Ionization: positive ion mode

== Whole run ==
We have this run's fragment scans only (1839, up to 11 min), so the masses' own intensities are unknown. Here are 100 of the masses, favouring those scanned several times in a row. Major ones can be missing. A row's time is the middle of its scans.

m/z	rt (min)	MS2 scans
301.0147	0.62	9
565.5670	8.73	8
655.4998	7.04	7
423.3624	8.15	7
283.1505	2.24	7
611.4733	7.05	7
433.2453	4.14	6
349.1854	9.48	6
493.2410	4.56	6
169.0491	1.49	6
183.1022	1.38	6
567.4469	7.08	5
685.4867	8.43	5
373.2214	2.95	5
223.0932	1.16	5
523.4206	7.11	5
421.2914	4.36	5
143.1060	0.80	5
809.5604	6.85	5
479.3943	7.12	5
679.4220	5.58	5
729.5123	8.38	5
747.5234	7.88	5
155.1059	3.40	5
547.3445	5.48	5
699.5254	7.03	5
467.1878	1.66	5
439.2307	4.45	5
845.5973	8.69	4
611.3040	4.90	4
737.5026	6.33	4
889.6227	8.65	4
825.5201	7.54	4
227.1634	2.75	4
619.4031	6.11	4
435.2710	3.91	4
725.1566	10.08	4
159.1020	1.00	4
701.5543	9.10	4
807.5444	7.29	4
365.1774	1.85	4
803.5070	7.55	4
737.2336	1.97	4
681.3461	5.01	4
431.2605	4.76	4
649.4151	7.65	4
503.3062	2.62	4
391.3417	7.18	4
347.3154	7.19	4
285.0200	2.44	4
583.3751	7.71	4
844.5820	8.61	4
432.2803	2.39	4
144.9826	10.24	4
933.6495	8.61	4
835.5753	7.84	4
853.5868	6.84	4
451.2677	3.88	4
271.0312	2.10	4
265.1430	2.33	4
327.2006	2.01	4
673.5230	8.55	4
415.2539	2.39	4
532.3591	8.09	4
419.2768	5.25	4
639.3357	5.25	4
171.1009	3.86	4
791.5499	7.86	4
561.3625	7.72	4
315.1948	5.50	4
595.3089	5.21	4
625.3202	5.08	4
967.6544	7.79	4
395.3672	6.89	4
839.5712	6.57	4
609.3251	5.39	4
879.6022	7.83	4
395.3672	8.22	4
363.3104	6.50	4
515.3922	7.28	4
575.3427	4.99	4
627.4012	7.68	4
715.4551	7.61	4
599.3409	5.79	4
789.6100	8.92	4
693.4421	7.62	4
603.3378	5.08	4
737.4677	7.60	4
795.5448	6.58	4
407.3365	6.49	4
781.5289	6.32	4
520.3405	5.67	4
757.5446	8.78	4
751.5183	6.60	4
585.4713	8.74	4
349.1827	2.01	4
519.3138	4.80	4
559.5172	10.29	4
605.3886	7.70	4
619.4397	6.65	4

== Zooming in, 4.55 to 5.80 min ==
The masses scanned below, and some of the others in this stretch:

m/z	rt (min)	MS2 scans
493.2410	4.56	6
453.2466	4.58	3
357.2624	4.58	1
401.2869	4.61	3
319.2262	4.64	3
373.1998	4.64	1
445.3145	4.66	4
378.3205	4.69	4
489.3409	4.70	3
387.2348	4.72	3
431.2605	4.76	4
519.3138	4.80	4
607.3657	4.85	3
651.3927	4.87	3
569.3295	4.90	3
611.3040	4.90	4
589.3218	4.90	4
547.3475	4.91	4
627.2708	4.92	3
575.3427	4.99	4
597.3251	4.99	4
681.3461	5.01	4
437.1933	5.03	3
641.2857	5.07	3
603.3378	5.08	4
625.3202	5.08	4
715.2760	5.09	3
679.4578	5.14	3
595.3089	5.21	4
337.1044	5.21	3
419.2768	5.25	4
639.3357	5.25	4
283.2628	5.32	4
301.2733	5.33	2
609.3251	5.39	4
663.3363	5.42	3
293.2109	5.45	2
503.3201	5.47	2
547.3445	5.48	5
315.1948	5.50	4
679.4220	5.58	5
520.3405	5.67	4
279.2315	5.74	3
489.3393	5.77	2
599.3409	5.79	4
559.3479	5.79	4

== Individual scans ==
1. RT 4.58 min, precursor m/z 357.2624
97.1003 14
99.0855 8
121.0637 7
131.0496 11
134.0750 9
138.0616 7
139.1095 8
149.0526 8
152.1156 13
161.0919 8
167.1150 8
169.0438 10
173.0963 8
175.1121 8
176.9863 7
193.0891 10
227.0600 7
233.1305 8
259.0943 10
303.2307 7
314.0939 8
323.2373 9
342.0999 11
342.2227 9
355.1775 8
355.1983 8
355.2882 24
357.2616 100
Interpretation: Precursor loses 3 H2O to 303.2307. By mass alone: 97.1003 C7H13+. No confident formula. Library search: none.

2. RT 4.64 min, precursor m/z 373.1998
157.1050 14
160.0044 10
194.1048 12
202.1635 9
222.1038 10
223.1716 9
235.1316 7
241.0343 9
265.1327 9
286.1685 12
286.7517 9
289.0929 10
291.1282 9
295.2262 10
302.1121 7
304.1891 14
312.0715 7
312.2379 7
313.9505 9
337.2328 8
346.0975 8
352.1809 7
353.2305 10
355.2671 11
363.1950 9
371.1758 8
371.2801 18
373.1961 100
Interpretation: Best ion formula, uncertain: C20H30NaO5+. This scan alone may not settle the call.

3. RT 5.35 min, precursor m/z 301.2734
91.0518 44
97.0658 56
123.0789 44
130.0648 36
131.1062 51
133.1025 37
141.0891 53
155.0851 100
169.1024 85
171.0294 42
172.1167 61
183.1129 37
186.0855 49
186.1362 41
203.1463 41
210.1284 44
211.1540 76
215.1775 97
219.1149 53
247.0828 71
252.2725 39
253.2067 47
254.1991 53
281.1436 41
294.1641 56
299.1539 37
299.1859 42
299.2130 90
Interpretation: Best ion formula, uncertain: C18H37O3+. Much of the strong signal is not assigned to this ion.

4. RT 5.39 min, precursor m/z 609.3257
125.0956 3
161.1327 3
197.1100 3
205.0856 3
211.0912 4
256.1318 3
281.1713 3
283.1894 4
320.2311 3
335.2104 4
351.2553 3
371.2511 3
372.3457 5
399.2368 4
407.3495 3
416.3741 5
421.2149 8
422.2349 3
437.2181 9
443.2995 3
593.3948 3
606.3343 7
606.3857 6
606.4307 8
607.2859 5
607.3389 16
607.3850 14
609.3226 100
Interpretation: Best ion formula, uncertain: C30H50NaO11+. This ion alone may not settle the call.

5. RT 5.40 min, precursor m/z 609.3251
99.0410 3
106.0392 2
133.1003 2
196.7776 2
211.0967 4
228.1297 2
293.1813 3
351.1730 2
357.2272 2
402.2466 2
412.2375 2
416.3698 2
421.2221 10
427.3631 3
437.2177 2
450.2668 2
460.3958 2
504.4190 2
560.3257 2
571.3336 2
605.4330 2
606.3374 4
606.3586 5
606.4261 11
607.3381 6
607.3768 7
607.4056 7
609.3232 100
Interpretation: Best ion formula, uncertain: C30H50NaO11+. This ion alone may not settle the call.

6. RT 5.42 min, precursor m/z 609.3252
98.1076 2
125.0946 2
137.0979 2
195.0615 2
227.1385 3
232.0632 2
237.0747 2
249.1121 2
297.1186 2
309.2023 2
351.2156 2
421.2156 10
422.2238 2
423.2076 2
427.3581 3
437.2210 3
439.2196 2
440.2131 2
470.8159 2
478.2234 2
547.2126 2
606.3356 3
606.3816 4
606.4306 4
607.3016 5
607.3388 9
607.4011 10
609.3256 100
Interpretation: Best ion formula, uncertain: C30H50NaO11+. This ion alone may not settle the call.

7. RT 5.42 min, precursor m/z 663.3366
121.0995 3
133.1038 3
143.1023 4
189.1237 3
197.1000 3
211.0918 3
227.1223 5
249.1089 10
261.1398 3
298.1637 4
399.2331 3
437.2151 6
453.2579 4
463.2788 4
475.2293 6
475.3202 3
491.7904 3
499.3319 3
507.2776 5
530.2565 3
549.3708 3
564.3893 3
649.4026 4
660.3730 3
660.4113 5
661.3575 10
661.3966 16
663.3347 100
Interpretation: Best ion formula, uncertain: C33H52NaO12+. This scan alone may not settle the call.

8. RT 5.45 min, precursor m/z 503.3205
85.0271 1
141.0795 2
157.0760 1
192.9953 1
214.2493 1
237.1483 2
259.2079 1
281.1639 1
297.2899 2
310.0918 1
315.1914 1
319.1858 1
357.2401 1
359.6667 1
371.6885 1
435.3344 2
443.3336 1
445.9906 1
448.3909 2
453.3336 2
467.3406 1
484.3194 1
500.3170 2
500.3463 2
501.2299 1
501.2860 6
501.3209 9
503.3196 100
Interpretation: Precursor loses HCl to 467.3406. By mass alone: 157.0760 C10H9N2+. No confident formula. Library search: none.

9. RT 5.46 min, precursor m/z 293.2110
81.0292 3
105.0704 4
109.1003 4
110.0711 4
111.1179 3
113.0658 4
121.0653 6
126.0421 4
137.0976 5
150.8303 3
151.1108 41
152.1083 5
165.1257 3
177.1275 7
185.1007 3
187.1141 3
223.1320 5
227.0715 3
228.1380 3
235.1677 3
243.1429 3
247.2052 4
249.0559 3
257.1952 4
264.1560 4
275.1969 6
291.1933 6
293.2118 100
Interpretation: Precursor loses CH2O2 to 247.2052. Formula candidates: C18H29O3+, score 0.93. If C18H29O3+: assigned ions: 247.2052 C17H27O+, 235.1677 C15H23O2+, 223.1320 C13H19O3+, 177.1275 C12H17O+, 151.1108 C10H15O+, 121.0653 C8H9O+, 109.1003 C8H13+, 105.0704 C8H9+. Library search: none.

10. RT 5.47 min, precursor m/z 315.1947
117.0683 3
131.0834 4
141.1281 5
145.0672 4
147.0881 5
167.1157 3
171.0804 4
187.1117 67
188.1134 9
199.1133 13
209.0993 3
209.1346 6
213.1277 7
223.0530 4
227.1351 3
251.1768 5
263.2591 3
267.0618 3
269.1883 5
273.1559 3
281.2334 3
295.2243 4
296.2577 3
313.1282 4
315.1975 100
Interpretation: Formula candidates: C20H27O3+, score 0.34. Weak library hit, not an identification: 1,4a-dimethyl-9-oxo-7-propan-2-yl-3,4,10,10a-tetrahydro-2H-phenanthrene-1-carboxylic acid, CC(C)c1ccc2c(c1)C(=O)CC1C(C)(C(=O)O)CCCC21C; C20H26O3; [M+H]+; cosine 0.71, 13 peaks.

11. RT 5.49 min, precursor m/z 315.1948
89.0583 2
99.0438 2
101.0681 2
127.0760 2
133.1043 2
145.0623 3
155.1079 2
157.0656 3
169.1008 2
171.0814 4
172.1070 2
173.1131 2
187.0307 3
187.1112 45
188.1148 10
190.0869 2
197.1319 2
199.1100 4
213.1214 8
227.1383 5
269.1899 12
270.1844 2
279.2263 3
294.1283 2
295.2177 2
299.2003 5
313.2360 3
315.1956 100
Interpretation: [M+H]+ of C20H26O3; a weak lead is CC(C)c1ccc2c(c1)C(=O)CC1C(C)(C(=O)O)CCCC21C or something close to it. Likely class: Prenol lipids.
Structure candidates for C20H26O3 [M+H]+, most likely first: CC(C)c1ccc2c(c1)C(=O)CC1C(C)(C(=O)O)CCCC21C, p=41%; CC(C)c1ccc2c(c1)C(=O)CC1C(C)(OC=O)CCCC21C, p=21%; CC(C)c1ccc2c(c1)C(=O)C(O)C1C(C)(C=O)CCCC21C, p=10%; something else, p=28%
Peak formulas, by exact mass: 99.0438 C5H7O2+; 169.1008 C13H13+ (loss of C7H14O3); 187.1112 C13H15O+ (loss of C7H12O2); 197.1319 C15H17+ (loss of C5H10O3); 199.1100 C14H15O+ (loss of C6H12O2); 269.1899 C19H25O+ (loss of CH2O2); 315.1956 precursor

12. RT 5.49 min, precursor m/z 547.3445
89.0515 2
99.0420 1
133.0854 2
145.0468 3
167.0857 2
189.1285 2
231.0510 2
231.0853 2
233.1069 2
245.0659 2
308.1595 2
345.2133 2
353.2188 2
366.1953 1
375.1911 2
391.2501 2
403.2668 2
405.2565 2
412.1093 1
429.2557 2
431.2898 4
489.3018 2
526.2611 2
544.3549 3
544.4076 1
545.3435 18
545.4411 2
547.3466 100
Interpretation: By mass alone: 133.0854 C6H13O3+. No confident formula. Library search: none.

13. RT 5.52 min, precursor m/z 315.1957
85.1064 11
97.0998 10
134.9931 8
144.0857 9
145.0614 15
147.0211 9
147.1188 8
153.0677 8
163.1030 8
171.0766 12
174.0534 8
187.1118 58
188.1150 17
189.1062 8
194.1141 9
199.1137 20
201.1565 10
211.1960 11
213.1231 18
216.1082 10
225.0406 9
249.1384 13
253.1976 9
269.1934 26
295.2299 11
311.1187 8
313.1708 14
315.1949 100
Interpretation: [M+H]+ of C20H26O3; a weak lead is CC(C)c1ccc2c(c1)C(=O)CC1C(C)(C(=O)O)CCCC21C or something close to it.

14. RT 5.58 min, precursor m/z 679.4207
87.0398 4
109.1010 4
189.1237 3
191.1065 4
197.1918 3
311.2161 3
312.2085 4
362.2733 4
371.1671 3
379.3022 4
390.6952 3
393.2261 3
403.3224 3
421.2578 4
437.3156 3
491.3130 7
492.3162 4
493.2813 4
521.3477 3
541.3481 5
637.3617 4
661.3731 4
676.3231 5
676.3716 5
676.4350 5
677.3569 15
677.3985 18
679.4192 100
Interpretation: Best ion formula, uncertain: C39H60NaO8+. This scan alone may not settle the call.

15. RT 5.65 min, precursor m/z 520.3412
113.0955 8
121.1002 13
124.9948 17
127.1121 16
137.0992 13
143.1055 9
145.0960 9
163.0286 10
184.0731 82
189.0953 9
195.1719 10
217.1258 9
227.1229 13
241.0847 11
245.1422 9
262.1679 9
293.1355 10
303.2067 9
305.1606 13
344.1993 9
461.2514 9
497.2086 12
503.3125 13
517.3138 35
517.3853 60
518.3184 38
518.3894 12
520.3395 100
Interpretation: Ion formula C26H51NO7P+; adduct and structure open. This scan alone may not settle the call.

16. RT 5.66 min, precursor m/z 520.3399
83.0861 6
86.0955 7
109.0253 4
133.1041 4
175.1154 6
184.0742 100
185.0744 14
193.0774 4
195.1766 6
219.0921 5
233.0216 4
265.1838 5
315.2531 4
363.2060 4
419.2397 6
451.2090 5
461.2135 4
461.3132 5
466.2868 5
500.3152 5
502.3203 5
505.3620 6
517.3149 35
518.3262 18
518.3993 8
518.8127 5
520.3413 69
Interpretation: By mass alone: 86.0955 C5H12N+. No confident formula. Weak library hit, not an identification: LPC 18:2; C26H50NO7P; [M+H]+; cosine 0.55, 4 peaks.

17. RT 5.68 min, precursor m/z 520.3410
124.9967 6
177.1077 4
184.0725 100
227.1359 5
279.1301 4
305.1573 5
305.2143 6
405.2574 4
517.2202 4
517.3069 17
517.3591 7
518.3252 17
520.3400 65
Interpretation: Ion C26H51NO7P+, likely [M+H]+ of C26H50NO7P; structure open. Likely class: Glycerophospholipids.
Peak formulas, by exact mass: 184.0725 C5H15NO4P+; 520.3400 precursor

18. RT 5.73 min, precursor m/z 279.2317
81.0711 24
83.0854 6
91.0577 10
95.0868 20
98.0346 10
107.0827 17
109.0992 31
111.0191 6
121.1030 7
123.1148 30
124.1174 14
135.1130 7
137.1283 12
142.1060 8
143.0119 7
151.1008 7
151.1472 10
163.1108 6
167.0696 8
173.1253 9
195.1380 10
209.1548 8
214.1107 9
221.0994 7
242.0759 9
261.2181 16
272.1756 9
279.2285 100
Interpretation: By mass alone: 151.1472 C11H19+, 83.0854 C6H11+. No confident formula. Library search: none.

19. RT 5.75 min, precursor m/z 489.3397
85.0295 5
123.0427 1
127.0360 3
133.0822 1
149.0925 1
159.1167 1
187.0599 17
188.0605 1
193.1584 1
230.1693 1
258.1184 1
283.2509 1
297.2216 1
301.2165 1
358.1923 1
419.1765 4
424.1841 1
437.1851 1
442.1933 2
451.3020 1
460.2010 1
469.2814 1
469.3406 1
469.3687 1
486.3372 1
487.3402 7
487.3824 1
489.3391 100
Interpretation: Ion C24H50NaO8+, likely [M+Na]+ of C24H50O8; structure open. Likely class: Organooxygen compounds. This ion alone may not settle the call.
Peak formulas, by exact mass: 123.0427 C7H7O2+; 127.0360 C4H8NaO3+; 159.1167 C12H15+; 187.0599 C8H11O5+; 193.1584 C13H21O+; 489.3391 precursor

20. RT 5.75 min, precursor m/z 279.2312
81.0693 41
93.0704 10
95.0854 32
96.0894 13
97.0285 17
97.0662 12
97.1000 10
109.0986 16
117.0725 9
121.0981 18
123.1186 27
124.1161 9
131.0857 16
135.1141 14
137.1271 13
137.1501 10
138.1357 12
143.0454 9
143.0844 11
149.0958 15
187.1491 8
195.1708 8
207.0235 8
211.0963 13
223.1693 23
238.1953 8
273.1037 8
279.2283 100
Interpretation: By mass alone: 149.0958 C10H13O+, 97.0285 C5H5O2+, 95.0854 C7H11+, 81.0693 C6H9+. No confident formula. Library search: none.

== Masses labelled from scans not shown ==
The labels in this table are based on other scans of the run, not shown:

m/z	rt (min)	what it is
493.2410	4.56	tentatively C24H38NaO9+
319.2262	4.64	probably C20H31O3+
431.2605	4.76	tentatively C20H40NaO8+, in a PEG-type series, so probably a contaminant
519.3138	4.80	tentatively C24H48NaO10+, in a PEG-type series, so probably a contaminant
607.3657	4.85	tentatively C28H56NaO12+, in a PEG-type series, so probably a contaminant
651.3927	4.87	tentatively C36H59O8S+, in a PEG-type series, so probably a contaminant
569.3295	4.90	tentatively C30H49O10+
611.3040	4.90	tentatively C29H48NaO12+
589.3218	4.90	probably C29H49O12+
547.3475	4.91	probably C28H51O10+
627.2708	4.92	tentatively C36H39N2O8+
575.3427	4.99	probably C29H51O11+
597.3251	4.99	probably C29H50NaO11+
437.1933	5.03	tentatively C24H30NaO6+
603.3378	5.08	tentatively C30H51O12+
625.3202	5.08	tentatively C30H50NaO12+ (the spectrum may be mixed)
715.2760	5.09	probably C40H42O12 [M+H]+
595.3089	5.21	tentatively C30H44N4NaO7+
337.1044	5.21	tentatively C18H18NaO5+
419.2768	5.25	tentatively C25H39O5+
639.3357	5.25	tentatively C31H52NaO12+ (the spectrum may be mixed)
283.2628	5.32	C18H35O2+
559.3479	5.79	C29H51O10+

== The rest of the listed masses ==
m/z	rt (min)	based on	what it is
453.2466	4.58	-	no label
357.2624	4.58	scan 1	no label
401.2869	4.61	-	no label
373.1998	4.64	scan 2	tentatively C20H30NaO5+
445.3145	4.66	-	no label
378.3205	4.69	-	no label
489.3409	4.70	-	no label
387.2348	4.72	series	likely a PEG-type polymer or detergent, one of a series 44.026 Da apart in neutral mass
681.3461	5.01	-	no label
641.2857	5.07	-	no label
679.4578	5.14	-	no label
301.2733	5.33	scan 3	tentatively C18H37O3+ (the spectrum may be mixed)
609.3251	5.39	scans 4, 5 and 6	tentatively C30H50NaO11+
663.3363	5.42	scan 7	tentatively C33H52NaO12+
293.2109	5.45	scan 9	no label
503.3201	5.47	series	likely a PEG-type polymer or detergent, one of a series 44.026 Da apart in neutral mass
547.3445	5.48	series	likely a PEG-type polymer or detergent, one of a series 44.026 Da apart in neutral mass
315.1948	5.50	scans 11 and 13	tentatively CC(C)c1ccc2c(c1)C(=O)CC1C(C)(C(=O)O)CCCC21C or an isomer, C20H26O3 [M+H]+
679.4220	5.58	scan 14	tentatively C39H60NaO8+, in a PEG-type series, so probably a contaminant
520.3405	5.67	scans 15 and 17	probably C26H50NO7P [M+H]+
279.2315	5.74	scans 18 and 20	no label
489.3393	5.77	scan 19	probably C24H50O8 [M+Na]+
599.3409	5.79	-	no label